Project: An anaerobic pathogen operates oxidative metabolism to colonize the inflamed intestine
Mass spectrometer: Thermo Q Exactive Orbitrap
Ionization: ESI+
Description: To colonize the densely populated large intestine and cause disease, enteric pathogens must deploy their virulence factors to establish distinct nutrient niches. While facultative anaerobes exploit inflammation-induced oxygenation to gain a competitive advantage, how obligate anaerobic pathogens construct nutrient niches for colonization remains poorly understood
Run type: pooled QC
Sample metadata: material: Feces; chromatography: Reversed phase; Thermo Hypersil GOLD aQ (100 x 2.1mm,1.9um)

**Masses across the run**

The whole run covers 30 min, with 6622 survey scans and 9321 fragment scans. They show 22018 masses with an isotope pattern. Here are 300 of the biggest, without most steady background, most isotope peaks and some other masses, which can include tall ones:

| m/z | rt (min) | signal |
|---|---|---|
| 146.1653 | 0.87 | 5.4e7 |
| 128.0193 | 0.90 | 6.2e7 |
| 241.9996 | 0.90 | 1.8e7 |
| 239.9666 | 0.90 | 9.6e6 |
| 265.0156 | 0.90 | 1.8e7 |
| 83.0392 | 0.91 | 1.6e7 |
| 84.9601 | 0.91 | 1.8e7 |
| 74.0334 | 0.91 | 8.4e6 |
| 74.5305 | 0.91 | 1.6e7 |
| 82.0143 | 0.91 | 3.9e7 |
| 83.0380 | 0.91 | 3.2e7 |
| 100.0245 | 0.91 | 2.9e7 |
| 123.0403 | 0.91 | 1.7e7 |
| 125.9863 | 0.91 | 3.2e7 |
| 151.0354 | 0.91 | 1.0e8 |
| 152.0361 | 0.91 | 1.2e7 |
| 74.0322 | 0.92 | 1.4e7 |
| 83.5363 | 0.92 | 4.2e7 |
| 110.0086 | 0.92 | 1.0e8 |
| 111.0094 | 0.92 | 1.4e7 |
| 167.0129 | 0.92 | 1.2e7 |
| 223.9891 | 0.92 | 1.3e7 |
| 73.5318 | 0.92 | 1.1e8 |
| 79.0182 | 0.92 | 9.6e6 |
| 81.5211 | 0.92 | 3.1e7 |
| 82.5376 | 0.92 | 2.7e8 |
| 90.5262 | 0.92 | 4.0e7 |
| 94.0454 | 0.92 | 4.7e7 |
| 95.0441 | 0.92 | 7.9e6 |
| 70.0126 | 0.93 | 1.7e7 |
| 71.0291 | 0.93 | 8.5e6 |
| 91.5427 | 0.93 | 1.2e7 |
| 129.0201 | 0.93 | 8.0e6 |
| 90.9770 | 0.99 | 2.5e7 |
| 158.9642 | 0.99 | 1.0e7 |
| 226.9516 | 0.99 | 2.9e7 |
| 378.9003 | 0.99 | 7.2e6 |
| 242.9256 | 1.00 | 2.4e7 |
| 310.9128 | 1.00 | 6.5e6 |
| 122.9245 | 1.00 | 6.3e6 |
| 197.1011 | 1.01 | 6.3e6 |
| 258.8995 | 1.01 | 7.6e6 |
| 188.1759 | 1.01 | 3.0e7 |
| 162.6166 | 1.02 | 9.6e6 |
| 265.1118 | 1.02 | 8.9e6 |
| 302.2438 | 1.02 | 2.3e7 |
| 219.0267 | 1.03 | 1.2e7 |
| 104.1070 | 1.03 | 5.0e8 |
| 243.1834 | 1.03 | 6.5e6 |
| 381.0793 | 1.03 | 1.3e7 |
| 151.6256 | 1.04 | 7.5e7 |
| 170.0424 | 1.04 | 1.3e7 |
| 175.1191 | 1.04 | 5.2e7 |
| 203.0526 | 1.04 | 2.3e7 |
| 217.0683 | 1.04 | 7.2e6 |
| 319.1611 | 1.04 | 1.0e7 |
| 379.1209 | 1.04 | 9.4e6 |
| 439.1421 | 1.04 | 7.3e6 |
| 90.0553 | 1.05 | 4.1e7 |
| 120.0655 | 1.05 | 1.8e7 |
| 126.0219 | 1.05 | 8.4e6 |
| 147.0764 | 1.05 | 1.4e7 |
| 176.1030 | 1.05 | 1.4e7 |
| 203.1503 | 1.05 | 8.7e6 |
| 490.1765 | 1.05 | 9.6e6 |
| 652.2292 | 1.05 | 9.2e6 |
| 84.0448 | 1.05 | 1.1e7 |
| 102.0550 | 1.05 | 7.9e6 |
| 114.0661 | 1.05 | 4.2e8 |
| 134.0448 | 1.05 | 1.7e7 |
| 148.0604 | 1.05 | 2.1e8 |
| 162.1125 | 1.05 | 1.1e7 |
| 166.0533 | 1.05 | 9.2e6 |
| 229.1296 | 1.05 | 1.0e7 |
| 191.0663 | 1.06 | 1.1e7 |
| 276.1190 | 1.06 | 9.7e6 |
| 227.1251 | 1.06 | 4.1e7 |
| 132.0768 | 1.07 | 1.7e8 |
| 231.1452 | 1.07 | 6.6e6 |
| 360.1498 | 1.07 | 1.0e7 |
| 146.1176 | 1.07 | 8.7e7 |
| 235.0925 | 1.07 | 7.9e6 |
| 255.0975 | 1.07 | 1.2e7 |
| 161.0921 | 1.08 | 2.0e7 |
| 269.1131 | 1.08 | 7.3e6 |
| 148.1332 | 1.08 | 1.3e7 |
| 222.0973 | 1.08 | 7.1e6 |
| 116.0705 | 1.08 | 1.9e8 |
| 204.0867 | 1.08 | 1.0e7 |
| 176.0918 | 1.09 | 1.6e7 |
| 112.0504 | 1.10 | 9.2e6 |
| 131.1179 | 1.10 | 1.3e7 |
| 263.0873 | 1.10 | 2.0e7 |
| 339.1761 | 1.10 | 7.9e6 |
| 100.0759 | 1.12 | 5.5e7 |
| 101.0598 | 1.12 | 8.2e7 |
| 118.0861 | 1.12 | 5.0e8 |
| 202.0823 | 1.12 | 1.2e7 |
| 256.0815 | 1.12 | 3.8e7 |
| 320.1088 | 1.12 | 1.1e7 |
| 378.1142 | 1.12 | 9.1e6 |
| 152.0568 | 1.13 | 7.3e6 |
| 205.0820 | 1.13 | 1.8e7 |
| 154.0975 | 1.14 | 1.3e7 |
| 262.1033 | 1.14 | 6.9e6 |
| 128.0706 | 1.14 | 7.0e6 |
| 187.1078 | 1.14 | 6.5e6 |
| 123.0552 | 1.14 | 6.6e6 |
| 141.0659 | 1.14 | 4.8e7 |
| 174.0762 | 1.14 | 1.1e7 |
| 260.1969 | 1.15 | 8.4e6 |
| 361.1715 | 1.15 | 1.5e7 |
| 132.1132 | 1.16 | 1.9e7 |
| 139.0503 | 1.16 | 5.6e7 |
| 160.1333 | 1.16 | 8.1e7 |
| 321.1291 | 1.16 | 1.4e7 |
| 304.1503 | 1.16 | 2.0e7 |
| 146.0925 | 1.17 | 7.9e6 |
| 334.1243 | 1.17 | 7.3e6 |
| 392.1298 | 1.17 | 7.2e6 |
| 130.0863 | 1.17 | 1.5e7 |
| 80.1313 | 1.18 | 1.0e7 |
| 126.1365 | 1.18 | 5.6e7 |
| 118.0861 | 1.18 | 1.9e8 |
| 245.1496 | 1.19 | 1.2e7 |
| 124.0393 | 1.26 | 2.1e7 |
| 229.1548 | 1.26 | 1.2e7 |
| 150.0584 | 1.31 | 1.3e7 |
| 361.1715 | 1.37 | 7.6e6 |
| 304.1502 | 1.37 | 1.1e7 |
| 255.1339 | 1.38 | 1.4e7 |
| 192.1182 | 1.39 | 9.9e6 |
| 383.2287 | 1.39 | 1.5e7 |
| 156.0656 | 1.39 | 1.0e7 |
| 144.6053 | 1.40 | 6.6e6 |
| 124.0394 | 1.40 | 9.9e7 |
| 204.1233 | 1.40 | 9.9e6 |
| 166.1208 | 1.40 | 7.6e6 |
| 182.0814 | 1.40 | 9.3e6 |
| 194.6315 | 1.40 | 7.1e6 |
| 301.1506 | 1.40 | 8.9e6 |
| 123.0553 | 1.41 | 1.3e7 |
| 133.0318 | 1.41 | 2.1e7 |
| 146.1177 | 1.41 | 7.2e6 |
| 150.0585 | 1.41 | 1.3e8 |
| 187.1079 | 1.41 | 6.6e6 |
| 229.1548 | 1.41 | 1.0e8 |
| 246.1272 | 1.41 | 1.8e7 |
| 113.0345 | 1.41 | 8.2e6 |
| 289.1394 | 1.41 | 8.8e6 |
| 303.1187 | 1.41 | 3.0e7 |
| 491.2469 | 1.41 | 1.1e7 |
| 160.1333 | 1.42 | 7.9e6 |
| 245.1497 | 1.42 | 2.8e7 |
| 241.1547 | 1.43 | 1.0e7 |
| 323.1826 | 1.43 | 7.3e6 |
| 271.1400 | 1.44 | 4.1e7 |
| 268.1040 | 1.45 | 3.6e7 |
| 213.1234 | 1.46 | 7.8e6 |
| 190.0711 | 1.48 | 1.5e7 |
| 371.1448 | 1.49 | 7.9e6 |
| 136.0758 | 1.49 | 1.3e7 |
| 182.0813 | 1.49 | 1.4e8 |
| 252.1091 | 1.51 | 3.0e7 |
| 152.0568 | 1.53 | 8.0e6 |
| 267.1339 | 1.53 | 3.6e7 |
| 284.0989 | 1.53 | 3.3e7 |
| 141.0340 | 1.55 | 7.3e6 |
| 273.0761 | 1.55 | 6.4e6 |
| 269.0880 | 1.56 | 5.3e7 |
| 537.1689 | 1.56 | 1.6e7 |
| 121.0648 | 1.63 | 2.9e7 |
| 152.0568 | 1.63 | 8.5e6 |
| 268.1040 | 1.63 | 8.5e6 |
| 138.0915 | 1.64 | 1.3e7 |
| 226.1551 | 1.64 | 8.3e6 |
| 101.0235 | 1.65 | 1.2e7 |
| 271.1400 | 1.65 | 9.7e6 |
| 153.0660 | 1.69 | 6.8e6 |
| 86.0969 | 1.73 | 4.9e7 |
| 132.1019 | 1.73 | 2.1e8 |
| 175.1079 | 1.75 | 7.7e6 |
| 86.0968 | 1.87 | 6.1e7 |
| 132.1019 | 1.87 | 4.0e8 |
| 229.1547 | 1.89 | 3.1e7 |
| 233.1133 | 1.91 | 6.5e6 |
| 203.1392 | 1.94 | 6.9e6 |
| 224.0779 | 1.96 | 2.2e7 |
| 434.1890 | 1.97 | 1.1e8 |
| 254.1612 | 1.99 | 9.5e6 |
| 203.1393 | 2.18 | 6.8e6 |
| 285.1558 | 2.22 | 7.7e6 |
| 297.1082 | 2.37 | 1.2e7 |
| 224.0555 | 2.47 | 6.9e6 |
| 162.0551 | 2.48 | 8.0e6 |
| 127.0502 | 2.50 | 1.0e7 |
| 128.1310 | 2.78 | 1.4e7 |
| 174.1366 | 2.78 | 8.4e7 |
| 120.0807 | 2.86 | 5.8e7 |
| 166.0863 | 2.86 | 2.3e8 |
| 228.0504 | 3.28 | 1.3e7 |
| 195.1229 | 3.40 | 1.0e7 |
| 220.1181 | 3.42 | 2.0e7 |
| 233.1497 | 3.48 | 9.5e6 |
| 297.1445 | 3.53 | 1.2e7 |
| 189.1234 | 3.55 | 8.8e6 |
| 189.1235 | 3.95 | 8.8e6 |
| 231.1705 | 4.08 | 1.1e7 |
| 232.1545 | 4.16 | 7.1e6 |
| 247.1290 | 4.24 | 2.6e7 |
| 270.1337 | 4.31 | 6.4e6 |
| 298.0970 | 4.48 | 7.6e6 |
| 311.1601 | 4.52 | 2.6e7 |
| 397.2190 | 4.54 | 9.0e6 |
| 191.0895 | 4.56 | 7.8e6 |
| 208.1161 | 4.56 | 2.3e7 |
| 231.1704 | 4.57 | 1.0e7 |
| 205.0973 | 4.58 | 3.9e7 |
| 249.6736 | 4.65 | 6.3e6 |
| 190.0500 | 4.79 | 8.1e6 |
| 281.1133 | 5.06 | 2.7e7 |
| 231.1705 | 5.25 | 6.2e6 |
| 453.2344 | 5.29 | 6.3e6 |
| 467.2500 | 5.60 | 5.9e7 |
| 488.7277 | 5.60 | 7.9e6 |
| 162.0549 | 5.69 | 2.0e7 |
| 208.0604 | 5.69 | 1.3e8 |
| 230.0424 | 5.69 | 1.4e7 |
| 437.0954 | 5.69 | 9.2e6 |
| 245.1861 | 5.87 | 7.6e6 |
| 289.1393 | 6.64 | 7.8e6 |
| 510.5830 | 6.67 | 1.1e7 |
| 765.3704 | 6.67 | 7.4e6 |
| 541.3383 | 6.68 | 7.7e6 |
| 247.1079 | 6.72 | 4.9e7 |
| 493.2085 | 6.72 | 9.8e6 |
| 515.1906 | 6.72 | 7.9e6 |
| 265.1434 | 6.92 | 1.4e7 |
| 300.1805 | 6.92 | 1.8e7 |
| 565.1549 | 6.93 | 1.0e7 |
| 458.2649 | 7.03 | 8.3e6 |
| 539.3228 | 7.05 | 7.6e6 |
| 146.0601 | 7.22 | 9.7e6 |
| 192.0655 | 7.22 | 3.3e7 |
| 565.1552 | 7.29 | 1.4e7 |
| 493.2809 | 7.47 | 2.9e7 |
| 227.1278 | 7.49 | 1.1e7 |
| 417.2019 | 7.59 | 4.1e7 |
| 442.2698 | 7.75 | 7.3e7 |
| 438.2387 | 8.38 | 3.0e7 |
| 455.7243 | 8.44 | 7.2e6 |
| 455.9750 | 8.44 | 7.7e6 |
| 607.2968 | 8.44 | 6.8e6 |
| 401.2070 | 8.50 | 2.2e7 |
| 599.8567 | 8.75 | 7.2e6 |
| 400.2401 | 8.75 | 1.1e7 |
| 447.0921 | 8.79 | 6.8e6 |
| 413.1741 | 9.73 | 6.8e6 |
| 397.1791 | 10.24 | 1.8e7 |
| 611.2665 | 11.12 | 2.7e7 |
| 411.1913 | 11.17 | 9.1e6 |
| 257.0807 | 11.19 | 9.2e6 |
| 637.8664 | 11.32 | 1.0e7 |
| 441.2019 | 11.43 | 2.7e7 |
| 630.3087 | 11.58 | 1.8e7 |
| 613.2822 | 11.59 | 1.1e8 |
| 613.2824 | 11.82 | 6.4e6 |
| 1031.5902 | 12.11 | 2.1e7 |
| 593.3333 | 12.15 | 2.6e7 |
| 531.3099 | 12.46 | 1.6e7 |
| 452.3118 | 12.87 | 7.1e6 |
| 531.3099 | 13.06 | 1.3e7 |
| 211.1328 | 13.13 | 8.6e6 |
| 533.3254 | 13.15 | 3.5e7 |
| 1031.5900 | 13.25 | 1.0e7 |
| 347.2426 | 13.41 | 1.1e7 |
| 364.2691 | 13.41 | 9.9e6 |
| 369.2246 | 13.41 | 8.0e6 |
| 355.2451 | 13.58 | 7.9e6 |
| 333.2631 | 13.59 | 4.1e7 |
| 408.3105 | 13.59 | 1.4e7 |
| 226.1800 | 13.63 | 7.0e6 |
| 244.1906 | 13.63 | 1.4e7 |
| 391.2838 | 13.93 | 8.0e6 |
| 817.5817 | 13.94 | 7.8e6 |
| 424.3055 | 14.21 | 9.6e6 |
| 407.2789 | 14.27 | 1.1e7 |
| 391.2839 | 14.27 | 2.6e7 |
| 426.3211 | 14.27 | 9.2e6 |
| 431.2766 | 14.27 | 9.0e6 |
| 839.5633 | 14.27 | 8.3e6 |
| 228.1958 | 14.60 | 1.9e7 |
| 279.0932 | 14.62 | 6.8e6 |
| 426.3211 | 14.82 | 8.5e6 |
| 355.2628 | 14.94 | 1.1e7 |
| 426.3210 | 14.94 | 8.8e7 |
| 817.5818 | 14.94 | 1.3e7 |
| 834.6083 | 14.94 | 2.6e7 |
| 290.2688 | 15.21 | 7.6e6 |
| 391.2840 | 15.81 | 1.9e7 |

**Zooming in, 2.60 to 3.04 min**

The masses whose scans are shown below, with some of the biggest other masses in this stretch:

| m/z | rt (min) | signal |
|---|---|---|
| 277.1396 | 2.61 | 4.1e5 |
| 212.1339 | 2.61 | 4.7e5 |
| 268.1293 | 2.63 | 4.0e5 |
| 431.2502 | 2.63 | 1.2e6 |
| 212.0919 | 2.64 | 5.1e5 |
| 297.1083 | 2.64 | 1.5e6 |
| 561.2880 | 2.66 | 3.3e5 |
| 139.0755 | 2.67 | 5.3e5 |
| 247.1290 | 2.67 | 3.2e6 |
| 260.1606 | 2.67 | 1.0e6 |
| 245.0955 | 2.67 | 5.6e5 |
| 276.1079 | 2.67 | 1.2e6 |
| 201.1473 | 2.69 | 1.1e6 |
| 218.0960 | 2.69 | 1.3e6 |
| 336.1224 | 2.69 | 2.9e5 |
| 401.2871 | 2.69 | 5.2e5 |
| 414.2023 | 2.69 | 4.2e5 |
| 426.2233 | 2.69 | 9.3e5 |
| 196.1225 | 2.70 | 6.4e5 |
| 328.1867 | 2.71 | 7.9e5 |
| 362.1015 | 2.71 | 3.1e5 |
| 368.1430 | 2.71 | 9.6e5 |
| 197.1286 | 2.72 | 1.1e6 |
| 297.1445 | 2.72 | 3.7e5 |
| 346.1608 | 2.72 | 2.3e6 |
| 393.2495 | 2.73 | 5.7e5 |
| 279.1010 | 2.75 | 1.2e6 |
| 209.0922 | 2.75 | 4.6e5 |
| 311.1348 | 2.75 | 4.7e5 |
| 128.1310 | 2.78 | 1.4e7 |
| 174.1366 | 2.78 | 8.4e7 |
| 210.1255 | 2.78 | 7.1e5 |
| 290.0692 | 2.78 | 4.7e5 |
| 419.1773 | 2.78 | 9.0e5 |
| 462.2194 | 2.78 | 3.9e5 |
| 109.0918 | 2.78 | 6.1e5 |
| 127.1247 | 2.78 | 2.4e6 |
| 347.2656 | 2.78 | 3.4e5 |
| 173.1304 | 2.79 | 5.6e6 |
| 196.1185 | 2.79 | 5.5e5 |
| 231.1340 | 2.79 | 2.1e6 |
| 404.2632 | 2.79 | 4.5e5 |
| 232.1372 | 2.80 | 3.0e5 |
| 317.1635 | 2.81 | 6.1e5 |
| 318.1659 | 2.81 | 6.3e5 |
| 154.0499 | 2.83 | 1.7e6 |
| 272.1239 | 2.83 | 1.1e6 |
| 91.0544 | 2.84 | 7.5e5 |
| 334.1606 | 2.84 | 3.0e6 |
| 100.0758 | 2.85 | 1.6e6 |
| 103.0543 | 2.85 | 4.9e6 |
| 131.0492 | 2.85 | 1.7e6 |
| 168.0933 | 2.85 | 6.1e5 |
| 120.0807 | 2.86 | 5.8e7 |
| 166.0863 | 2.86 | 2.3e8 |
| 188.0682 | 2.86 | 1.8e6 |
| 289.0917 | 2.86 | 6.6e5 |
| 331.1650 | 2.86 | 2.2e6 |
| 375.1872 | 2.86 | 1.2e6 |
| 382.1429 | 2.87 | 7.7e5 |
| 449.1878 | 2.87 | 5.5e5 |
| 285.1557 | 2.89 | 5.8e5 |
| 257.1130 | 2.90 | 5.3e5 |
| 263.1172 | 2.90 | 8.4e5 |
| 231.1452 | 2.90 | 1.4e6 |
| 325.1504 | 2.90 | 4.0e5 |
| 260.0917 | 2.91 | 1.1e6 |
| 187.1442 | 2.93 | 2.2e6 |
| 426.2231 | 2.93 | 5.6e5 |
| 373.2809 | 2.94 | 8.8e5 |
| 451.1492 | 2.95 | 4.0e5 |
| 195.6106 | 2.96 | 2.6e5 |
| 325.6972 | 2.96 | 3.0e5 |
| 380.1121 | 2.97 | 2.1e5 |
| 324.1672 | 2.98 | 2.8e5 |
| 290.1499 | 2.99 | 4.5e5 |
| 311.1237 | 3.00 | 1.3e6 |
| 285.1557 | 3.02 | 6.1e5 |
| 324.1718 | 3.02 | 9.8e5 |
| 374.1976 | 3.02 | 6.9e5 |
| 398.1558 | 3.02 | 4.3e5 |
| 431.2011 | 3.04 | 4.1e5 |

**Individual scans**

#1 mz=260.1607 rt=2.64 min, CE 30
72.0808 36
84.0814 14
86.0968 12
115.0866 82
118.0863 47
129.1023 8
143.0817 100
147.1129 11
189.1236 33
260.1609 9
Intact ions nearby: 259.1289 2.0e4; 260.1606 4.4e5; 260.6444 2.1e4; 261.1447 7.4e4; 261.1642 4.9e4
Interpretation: C11H22N3O4+; most likely C11H21N3O4 as [M+H]+. No structure assigned. Confidence 1.00.
Annotated peaks:
- 72.0808: C4H10N+
- 84.0814: C5H10N+
- 86.0968: C5H12N+
- 115.0866: C5H11N2O+
- 118.0863: C5H12NO2+
- 129.1023: C6H13N2O+
- 143.0817: C6H11N2O2+
- 147.1129: C6H15N2O2+
- 189.1236: C8H17N2O3+
- 260.1609: precursor

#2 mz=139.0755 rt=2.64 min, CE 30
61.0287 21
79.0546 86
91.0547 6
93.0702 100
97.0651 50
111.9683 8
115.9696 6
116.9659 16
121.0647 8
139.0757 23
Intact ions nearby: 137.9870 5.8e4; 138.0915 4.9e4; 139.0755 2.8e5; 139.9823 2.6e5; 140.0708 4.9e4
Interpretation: C8H11O2+; most likely C8H10O2 as [M+H]+. No structure assigned. Confidence 0.75.
Annotated peaks:
- 61.0287: C2H5O2+
- 79.0546: C6H7+
- 91.0547: C7H7+
- 93.0702: C7H9+
- 97.0651: C6H9O+
- 121.0647: C8H9O+
- 139.0757: precursor

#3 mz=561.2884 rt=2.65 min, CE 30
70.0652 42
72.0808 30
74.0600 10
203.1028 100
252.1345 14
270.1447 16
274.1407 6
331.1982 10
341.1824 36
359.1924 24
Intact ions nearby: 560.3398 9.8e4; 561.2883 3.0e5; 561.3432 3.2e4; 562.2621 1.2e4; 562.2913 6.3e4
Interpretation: Tentative composition C23H41N6O10+. Confidence 0.51.
Annotated peaks:
- 70.0652: C4H8N+
- 72.0808: C4H10N+
- 74.0600: C3H8NO+
- 203.1028: C8H15N2O4+
- 252.1345: C12H18N3O3+
- 270.1447: C12H20N3O4+
- 274.1407: C11H20N3O5+
- 331.1982: C14H27N4O5+
- 341.1824: C15H25N4O5+

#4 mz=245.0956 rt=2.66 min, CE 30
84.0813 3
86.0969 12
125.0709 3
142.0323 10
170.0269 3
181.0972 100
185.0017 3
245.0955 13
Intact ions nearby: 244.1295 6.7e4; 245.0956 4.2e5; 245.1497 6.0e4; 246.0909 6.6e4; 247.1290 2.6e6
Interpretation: The ion is C10H17N2O3S+. Confidence 0.93. Class: Carboxylic acids and derivatives.
Annotated peaks:
- 86.0969: C5H12N+
- 142.0323: C6H8NOS+
- 181.0972: C9H13N2O2+
- 245.0955: precursor
Chance of each structure for C10H16N2O3S [M+H]+:
- 10% Cyclo(L-Pro-OMet), C[S+]([O-])CCC1NC(=O)C2CCCN2C1=O
- 90% not listed

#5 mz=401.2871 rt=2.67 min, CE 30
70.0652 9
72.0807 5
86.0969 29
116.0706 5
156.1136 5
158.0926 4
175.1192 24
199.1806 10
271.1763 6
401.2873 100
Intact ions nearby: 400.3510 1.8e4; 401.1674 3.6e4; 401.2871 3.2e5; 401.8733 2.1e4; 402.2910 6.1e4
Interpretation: [M+H]+ of C18H36N6O4: isoleucylleucylarginine, CCC(C)C(N)C(=O)NC(CC(C)C)C(=O)NC(CCCN=C(N)N)C(=O)O, or an isomer much like it. Confidence 0.97. Class: Polypeptides.
Annotated peaks:
- 70.0652: C4H8N+
- 72.0807: C4H10N+
- 86.0969: C5H12N+
- 116.0706: C5H10NO2+
- 156.1136: C7H14N3O+
- 158.0926: C6H12N3O2+
- 175.1192: C6H15N4O2+
- 199.1806: C11H23N2O+
- 271.1763: C12H23N4O3+
- 401.2873: precursor

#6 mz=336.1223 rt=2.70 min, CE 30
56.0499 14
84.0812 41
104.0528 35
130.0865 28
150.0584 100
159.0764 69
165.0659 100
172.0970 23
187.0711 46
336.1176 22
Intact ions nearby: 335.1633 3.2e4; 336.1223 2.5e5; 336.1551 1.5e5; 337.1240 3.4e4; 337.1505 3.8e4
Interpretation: Tentatively Asp-Ala-Met, CSCCC(NC(=O)C(C)NC(=O)C(N)CC(=O)O)C(=O)O or a related isomer (C12H21N3O6S, [M+H]+). Confidence 0.51.
Annotated peaks:
- 56.0499: C3H6N+
- 84.0812: C5H10N+
- 104.0528: C4H10NS+
- 130.0865: C6H12NO2+
- 150.0584: C5H12NO2S+
- 159.0764: C6H11N2O3+
- 165.0659: C8H9N2O2+
- 172.0970: C8H14NO3+
- 187.0711: C7H11N2O4+
Chance of each structure for C12H21N3O6S [M+H]+:
- 32% Asp-Ala-Met, CSCCC(NC(=O)C(C)NC(=O)C(N)CC(=O)O)C(=O)O
- 8% CSCCC(NC=O)C(=O)NC(C)C(=O)NC(CO)C(=O)O
- 60% not listed

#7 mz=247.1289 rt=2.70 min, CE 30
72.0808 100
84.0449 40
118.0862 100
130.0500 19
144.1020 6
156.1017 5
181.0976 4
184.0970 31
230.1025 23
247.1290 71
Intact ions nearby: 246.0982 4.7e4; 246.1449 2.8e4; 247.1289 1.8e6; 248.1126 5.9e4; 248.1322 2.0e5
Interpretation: Likely gamma-glutamylvaline, CC(C)C(NC(=O)CCC(N)C(=O)O)C(=O)O (C10H18N2O5, [M+H]+). Confidence 0.71. Class: Carboxylic acids and derivatives.
Annotated peaks:
- 72.0808: C4H10N+ valine immonium
- 84.0449: C4H6NO+
- 118.0862: C5H12NO2+
- 130.0500: C5H8NO3+
- 144.1020: C7H14NO2+
- 156.1017: C8H14NO2+
- 184.0970: C9H14NO3+
- 230.1025: C10H16NO5+
- 247.1290: precursor
Chance of each structure for C10H18N2O5 [M+H]+:
- 71% gamma-glutamylvaline, CC(C)C(NC(=O)CCC(N)C(=O)O)C(=O)O
- 4% 2-amino-5-[[(1S)-1-carboxybutyl]amino]-5-oxopentanoic acid, CCCC(NC(=O)CCC(N)C(=O)O)C(=O)O
- 25% not listed

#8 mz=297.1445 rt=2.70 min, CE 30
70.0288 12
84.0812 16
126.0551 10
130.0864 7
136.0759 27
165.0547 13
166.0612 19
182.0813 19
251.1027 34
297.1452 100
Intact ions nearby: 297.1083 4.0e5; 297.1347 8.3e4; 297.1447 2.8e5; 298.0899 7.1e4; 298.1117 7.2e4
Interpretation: C14H21N2O5+; most likely C14H20N2O5 as [M+H]+. No structure assigned. Confidence 0.78. The spectrum may be mixed.
Annotated peaks:
- 70.0288: C3H4NO+
- 84.0812: C5H10N+
- 126.0551: C6H8NO2+
- 130.0864: C6H12NO2+
- 136.0759: C8H10NO+
- 165.0547: C9H9O3+
- 182.0813: C9H12NO3+
- 251.1027: C12H15N2O4+
- 297.1452: precursor

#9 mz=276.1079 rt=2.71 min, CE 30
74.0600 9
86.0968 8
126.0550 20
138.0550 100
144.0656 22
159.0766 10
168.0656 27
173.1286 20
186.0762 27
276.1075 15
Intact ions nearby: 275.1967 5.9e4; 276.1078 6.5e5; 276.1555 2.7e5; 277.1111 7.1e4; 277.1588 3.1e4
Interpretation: Likely N-Acetylmuramic Acid, CC(=O)NC1C(O)OC(CO)C(O)C1OC(C)C(=O)O (C11H19NO8, [M+H-H2O]+). Confidence 0.74. Class: Organooxygen compounds.
Annotated peaks:
- 74.0600: C3H8NO+
- 86.0968: C5H12N+
- 126.0550: C6H8NO2+
- 138.0550: C7H8NO2+
- 144.0656: C6H10NO3+
- 168.0656: C8H10NO3+
- 186.0762: C8H12NO4+
- 276.1075: precursor
Chance of each structure:
- 74% N-Acetylmuramic Acid, CC(=O)NC1C(O)OC(CO)C(O)C1OC(C)C(=O)O as [M+H-H2O]+
- 13% CC(O)=NC1C2OCC(O2)C(O)C1OC(C)C(=O)O as [M+H]+
- 13% not listed

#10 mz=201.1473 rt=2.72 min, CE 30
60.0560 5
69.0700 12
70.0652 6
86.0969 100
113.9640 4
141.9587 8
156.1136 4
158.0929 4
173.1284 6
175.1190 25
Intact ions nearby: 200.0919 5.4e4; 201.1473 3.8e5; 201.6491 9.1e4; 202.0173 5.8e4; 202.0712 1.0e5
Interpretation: Low-mass fragments fit 173.1284 C8H17N2O2+, 69.0700 C5H9+.

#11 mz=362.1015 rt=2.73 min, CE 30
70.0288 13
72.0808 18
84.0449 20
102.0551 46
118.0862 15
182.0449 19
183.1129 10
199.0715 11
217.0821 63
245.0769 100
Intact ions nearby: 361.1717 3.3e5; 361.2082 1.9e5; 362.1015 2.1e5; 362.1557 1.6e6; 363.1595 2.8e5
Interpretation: Candidate ion formulas, none certain: C13H20N3O7S+, score 0.75. Top candidate: [M+H]+ of C13H19N3O7S. Assuming C13H20N3O7S+: assigned ions: 245.0769 C9H13N2O6+, 217.0821 C8H13N2O5+, 199.0715 C8H11N2O4+, 183.1129 C9H15N2O2+, 182.0449 C8H8NO4+, 118.0862 C5H12NO2+, 102.0551 C4H8NO2+, 84.0449 C4H6NO+, 72.0808 C4H10N+, 70.0288 C3H4NO+. The spectrum may be mixed.

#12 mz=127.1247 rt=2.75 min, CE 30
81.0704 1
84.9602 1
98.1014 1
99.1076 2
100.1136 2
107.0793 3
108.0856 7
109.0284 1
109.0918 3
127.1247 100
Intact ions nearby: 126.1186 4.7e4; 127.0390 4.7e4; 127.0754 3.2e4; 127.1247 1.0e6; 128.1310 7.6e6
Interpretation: Precursor loses HCN to 100.1136. Low-mass fragments fit 81.0704 C6H9+.

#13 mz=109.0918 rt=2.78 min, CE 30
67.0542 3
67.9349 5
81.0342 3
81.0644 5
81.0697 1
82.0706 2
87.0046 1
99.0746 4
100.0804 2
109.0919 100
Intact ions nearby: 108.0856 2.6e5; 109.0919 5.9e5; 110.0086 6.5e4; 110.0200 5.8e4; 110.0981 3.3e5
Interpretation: Unknown.

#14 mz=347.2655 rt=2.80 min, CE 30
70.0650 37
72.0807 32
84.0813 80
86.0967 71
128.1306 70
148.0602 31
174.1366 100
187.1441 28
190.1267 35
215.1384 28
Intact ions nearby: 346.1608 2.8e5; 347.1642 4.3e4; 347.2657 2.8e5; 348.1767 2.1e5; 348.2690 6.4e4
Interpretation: Possibly a dimer of the ion at 174.1366. Candidate ion formulas, none certain: C16H35N4O4+, score 0.32. Low-mass fragments fit 86.0967 C5H12N+, 84.0813 C5H10N+, 72.0807 C4H10N+, 70.0650 C4H8N+. Commonly read as 86.0967 (leucine or isoleucine immonium), 84.0813 (lysine or pipecolate immonium), 70.0650 (proline immonium), though other structures fit.

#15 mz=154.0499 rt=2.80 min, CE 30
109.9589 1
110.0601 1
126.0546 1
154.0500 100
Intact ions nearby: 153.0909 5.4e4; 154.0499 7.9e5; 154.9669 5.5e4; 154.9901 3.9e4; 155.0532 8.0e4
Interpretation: C7H8NO3+; most likely C7H7NO3 as [M+H]+. No structure assigned. Confidence 0.75.
Annotated peaks:
- 110.0601: C6H8NO+
- 126.0546: C6H8NO2+
- 154.0500: precursor
Chance of each structure for C7H7NO3 [M+H]+:
- 16% 3-amino-5-hydroxybenzoic acid, Nc1cc(O)cc(C(=O)O)c1
- 4% 5-hydroxy-6-methylpyridine-3-carboxylic acid, Cc1ncc(C(=O)O)cc1O
- 4% (5-hydroxy-3-methyl-2-pyridinyl) formate, Cc1cc(O)cnc1OC=O
- 76% not listed

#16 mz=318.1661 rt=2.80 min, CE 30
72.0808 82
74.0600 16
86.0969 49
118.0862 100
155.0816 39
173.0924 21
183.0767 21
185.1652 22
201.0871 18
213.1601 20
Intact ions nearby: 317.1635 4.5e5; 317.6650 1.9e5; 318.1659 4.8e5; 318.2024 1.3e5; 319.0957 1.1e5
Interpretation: Tentatively Glu-Ala-Val, CC(NC(=O)C(N)CCC(=O)O)C(=O)NC(C(=O)O)C(C)C or a related isomer (C13H23N3O6, [M+H]+). Confidence 0.51.
Annotated peaks:
- 72.0808: C4H10N+
- 74.0600: C3H8NO+
- 86.0969: C5H12N+
- 118.0862: C5H12NO2+
- 155.0816: C7H11N2O2+
- 173.0924: C7H13N2O3+
- 183.0767: C8H11N2O3+
- 185.1652: C10H21N2O+
- 201.0871: C8H13N2O4+
- 213.1601: C11H21N2O2+

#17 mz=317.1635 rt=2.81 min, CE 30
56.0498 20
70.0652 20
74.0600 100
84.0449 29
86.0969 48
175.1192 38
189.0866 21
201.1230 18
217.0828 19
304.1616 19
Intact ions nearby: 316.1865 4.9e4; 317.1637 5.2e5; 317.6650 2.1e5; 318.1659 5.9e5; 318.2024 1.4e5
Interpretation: Low-mass fragments fit 86.0969 C5H12N+, 84.0449 C4H6NO+, 74.0600 C3H8NO+, 70.0652 C4H8N+, 56.0498 C3H6N+. Commonly read as 86.0969 (leucine or isoleucine immonium), 84.0449 (glutamate or glutamine fragment), 70.0652 (proline immonium), though other structures fit.

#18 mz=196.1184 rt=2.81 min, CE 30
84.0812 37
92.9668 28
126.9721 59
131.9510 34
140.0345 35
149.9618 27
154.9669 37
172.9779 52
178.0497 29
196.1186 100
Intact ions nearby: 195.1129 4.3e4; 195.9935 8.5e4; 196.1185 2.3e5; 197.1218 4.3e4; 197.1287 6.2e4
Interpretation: No annotation.

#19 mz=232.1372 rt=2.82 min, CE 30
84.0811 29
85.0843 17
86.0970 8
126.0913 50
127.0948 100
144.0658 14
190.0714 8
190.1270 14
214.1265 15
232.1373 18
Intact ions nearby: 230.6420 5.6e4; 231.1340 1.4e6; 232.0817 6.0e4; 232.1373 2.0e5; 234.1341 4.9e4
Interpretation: The ion is C10H19N2O4+. What was isolated is the M+1 isotope of that ion.

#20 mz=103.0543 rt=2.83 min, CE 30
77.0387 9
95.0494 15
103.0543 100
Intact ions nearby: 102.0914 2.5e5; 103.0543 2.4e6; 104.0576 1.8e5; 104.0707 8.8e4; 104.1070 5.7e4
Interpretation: The ion is C8H7+. May be an in-source fragment.

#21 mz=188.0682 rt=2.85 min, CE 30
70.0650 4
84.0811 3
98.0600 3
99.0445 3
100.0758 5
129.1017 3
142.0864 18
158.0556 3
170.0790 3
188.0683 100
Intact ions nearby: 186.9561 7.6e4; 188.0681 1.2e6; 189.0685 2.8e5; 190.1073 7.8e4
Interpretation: The ion is C9H11NNaO2+. Another ion of the same compound would help confirm this.

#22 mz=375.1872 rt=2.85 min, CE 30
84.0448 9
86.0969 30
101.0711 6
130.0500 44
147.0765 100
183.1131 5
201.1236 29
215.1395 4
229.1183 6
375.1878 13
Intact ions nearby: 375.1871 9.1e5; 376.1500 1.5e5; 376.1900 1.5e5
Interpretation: Tentatively Asp-Ile-Gln, CCC(C)C(NC(=O)C(N)CC(=O)O)C(=O)NC(CCC(N)=O)C(=O)O or a related isomer (C15H26N4O7, [M+H]+). Confidence 0.51. Class: Polypeptides.
Annotated peaks:
- 84.0448: C4H6NO+
- 86.0969: C5H12N+
- 101.0711: C4H9N2O+
- 130.0500: C5H8NO3+
- 147.0765: C5H11N2O3+
- 183.1131: C9H15N2O2+
- 201.1236: C9H17N2O3+
- 215.1395: C10H19N2O3+
- 229.1183: C10H17N2O4+
- 375.1878: precursor
Chance of each structure for C15H26N4O7 [M+H]+:
- 37% Asp-Ile-Gln, CCC(C)C(NC(=O)C(N)CC(=O)O)C(=O)NC(CCC(N)=O)C(=O)O
- 63% not listed

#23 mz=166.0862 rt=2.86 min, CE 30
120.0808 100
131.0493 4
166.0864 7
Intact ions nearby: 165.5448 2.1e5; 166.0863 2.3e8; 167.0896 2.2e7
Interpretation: Appears at about the same time as scan 21, and the two masses fit one molecule, C9H11NO2, as [M+Na]+ there and [M+H]+ here. [M+H]+, C9H11NO2, NC(Cc1ccccc1)C(=O)O, Phenylalanine [level 2]. Belongs to Organic acids and derivatives / Carboxylic acids and derivatives.
Annotated peaks:
- 120.0808: C8H10N+
- 131.0493: C9H7O+
- 166.0864: precursor

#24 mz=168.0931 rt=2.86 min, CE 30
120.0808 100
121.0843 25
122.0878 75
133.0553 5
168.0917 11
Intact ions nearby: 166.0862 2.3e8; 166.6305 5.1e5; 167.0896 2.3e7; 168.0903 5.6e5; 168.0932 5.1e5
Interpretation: Likely Phenylalanine, NC(Cc1ccccc1)C(=O)O (C9H11NO2, [M+H]+). Confidence 0.89. Class: Carboxylic acids and derivatives. What was isolated is the M+2 isotope of that ion.

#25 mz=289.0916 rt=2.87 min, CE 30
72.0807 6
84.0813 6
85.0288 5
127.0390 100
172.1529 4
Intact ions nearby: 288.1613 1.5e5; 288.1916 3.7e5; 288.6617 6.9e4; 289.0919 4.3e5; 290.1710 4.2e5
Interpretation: Precursor loses C6H10O5 to 127.0390. Low-mass fragments fit 127.0390 C6H7O3+, 84.0813 C5H10N+, 72.0807 C4H10N+.

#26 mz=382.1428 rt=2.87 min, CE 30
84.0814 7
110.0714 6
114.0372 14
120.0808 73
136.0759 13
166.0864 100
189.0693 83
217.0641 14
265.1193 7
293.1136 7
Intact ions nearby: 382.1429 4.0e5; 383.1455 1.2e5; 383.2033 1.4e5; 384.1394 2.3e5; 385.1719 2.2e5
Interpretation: Tentative composition C17H24N3O5S+. Confidence 0.51.
Annotated peaks:
- 84.0814: C5H10N+
- 110.0714: C5H8N3+
- 114.0372: C5H8NS+
- 120.0808: C8H10N+
- 136.0759: C8H10NO+
- 166.0864: C9H12NO2+
- 265.1193: C13H17N2O4+
- 293.1136: C14H17N2O5+

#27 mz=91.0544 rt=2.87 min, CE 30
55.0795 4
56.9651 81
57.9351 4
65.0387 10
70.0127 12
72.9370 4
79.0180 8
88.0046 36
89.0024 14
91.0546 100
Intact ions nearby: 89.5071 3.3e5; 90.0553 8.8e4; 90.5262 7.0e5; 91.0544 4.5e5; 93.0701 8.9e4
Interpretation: Tentative composition C7H7+. May be an in-source fragment. Some main peaks are unassigned, so the spectrum may be mixed. The spectrum may be mixed.

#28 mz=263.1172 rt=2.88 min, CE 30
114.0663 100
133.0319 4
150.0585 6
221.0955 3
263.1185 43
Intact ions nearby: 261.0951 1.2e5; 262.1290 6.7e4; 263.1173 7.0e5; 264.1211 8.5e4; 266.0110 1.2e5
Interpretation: Tentatively CSCCC(NC(=O)CN(C)C(=N)N)C(=O)O or a related isomer (C9H18N4O3S, [M+H]+). Confidence 0.66. Class: Carboxylic acids and derivatives.
Annotated peaks:
- 114.0663: C4H8N3O+
- 150.0585: C5H12NO2S+
- 263.1185: precursor

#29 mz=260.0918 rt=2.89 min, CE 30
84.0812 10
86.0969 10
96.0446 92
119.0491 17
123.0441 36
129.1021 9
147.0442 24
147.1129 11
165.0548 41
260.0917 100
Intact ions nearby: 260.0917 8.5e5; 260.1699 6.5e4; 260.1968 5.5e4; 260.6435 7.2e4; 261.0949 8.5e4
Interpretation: C14H14NO4+; most likely C14H14NO4 as [M]+. No structure assigned. Confidence 0.78.
Annotated peaks:
- 96.0446: C5H6NO+
- 119.0491: C8H7O+
- 123.0441: C7H7O2+
- 147.0442: C9H7O2+
- 165.0548: C9H9O3+
- 260.0917: precursor
Chance of each structure for C14H14NO4 [M]+:
- 21% O=C(O)C(Cc1ccc(O)cc1)[n+]1cccc(O)c1 (in silico)
- 79% not listed

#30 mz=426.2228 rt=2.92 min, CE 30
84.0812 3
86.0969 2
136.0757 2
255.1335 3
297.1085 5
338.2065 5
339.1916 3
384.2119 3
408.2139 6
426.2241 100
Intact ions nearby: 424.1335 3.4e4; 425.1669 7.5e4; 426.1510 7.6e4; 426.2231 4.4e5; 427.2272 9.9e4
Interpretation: C20H32N3O7+; most likely C20H31N3O7 as [M+H]+. No structure assigned. Confidence 0.76.
Annotated peaks:
- 84.0812: C5H10N+
- 86.0969: C5H12N+
- 136.0757: C8H10NO+
- 255.1335: C12H19N2O4+
- 297.1085: C13H17N2O6+
- 339.1916: C17H27N2O5+
- 384.2119: C18H30N3O6+
- 408.2139: C20H30N3O6+
- 426.2241: precursor

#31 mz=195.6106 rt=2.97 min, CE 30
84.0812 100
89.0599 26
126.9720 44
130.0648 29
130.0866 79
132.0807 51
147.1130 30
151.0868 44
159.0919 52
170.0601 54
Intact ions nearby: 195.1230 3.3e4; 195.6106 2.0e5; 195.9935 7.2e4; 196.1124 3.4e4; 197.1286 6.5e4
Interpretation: No confident match or formula. The spectrum may be mixed.

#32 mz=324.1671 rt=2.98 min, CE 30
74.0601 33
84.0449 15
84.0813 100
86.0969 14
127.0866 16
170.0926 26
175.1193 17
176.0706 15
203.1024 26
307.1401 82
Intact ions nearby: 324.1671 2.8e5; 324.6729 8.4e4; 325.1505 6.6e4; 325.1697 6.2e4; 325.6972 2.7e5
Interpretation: Candidate ion formulas, none certain: C14H22N5O4+, score 0.85. Top candidate: [M+H]+ of C14H21N5O4. Assuming C14H22N5O4+: assigned product ions: 307.1401 C14H19N4O4+, 203.1024 C8H15N2O4+, 176.0706 C10H10NO2+, 175.1193 C6H15N4O2+, 170.0926 C7H12N3O2+, 127.0866 C6H11N2O+, 86.0969 C5H12N+, 84.0813 C5H10N+, 84.0449 C4H6NO+, 74.0601 C3H8NO+. Precursor loses NH3 to 307.1401.

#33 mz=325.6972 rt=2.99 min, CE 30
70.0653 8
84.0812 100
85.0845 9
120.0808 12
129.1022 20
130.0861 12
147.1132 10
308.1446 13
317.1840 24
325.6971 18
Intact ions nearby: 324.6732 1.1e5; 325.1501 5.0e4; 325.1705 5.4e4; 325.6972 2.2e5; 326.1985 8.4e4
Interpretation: Low-mass fragments fit 120.0808 C8H10N+, 84.0812 C5H10N+, 70.0653 C4H8N+. Commonly read as 84.0812 (lysine or pipecolate immonium), though other structures fit. The spectrum may be mixed.

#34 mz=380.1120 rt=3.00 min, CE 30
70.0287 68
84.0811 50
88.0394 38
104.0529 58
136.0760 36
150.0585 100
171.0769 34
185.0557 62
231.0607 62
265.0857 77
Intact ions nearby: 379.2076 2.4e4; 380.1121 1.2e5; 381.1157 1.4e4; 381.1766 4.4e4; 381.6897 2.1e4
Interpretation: Candidate ion formulas, none certain: C13H22N3O8S+, score 0.86. Top candidate: [M+H]+ of C13H21N3O8S. Assuming C13H22N3O8S+: peaks explained: 265.0857 C9H17N2O5S+, 231.0607 C8H11N2O6+, 185.0557 C7H9N2O4+, 171.0769 C7H11N2O3+, 150.0585 C5H12NO2S+, 136.0760 C8H10NO+, 104.0529 C4H10NS+, 88.0394 C3H6NO2+, 84.0811 C5H10N+, 70.0287 C3H4NO+.

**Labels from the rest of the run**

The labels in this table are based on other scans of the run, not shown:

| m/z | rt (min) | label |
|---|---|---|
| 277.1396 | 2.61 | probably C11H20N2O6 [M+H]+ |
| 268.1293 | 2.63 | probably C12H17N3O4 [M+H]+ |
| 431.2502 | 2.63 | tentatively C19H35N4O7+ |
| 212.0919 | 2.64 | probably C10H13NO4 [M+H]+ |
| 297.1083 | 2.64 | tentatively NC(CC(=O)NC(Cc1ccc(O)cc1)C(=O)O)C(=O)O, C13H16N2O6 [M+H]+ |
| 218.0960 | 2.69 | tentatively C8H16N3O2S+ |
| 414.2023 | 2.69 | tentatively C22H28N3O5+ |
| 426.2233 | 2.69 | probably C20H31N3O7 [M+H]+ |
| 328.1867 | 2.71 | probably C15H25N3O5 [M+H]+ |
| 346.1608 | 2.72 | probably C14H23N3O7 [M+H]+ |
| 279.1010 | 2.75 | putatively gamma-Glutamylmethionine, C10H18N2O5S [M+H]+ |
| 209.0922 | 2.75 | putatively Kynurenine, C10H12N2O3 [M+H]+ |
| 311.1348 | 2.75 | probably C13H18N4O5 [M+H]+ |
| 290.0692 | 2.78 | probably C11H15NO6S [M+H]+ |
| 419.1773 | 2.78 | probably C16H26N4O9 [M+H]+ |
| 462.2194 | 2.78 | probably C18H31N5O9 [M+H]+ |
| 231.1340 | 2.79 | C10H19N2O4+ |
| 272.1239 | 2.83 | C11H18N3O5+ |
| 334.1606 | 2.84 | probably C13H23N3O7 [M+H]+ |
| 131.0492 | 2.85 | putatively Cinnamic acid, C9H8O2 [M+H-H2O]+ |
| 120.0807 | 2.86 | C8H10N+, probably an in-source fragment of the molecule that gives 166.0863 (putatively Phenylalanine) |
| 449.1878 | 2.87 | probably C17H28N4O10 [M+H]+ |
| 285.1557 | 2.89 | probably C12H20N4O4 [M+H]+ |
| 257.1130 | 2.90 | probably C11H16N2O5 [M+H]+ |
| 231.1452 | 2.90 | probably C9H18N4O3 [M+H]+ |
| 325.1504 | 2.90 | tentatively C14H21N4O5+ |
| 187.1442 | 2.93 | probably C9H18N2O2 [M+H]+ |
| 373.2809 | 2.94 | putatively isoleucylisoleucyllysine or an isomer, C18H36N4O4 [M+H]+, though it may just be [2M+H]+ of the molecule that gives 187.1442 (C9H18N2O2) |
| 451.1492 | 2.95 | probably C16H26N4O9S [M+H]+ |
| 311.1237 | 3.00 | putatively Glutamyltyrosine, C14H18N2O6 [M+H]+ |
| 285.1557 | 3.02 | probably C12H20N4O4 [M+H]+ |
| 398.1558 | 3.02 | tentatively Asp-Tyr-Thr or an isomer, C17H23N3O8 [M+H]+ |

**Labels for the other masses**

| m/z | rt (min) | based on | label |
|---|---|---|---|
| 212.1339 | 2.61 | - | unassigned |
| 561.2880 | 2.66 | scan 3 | tentatively C23H41N6O10+ |
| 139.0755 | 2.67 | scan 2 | probably C8H10O2 [M+H]+ |
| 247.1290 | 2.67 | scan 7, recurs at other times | likely gamma-glutamylvaline, C10H18N2O5 [M+H]+ (perhaps background, or a peak's tail) |
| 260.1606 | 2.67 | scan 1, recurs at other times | probably C11H21N3O4 [M+H]+ (perhaps background, or a peak's tail) |
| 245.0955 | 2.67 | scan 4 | C10H17N2O3S+ |
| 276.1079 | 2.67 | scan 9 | likely N-Acetylmuramic Acid, C11H19NO8 [M+H-H2O]+ |
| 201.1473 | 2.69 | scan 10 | unassigned |
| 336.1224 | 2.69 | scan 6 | tentatively Asp-Ala-Met or an isomer, C12H21N3O6S [M+H]+ |
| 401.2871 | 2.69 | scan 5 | isoleucylleucylarginine or an isomer, C18H36N6O4 [M+H]+ |
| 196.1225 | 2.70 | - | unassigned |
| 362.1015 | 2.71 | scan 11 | unassigned |
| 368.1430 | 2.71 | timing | probably [M+Na]+ of the molecule that gives 346.1608 (C14H23N3O7) |
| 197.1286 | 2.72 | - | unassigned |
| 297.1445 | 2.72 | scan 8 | probably C14H20N2O5 [M+H]+ (the spectrum may be mixed) |
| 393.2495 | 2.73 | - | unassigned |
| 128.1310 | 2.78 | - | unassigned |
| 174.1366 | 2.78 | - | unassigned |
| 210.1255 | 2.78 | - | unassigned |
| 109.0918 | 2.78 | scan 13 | unassigned |
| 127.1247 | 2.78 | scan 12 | unassigned |
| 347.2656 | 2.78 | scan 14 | unassigned |
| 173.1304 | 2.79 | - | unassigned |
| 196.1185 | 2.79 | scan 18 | unassigned |
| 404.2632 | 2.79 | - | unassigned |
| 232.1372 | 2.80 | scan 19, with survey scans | probably an isotope peak of 231.1340 |
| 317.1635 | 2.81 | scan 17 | unassigned |
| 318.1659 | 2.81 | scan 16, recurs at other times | tentatively Glu-Ala-Val or an isomer, C13H23N3O6 [M+H]+ (perhaps background, or a peak's tail) |
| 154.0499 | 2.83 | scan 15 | probably C7H7NO3 [M+H]+ |
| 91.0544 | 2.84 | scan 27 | tentatively C7H7+ (the spectrum may be mixed) |
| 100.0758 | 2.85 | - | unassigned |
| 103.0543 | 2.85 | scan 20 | probably C8H7+ |
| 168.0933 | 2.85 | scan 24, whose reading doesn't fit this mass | unassigned |
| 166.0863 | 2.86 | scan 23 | putatively Phenylalanine, C9H11NO2 [M+H]+ |
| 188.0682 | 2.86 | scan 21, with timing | probably [M+Na]+ of the molecule that gives 166.0863 (putatively Phenylalanine) |
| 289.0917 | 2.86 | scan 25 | unassigned |
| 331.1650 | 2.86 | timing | probably [2M+H]+ of the molecule that gives 166.0863 (putatively Phenylalanine) |
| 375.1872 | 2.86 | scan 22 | tentatively Asp-Ile-Gln or an isomer, C15H26N4O7 [M+H]+ |
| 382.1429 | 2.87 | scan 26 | tentatively C17H24N3O5S+ |
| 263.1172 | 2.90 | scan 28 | tentatively CSCCC(NC(=O)CN(C)C(=N)N)C(=O)O or an isomer, C9H18N4O3S [M+H]+ |
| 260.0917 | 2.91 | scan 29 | probably C14H14NO4 [M]+ |
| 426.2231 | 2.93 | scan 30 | probably C20H31N3O7 [M+H]+ |
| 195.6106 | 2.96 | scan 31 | unassigned |
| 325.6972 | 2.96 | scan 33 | unassigned |
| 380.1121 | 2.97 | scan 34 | unassigned |
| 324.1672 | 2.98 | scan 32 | unassigned |
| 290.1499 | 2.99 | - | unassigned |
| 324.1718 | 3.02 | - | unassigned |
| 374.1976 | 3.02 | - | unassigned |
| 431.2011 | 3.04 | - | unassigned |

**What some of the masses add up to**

- At 2.72 min, 2 masses probably come from one molecule, C14H23N3O7: 346.1608 [M+H]+ and 368.1430 [M+Na]+.
- At 2.86 min, 4 masses probably come from one molecule, putatively Phenylalanine (C9H11NO2): 166.0863 [M+H]+, 188.0682 [M+Na]+, 331.1650 [2M+H]+ and 120.0807 fragment.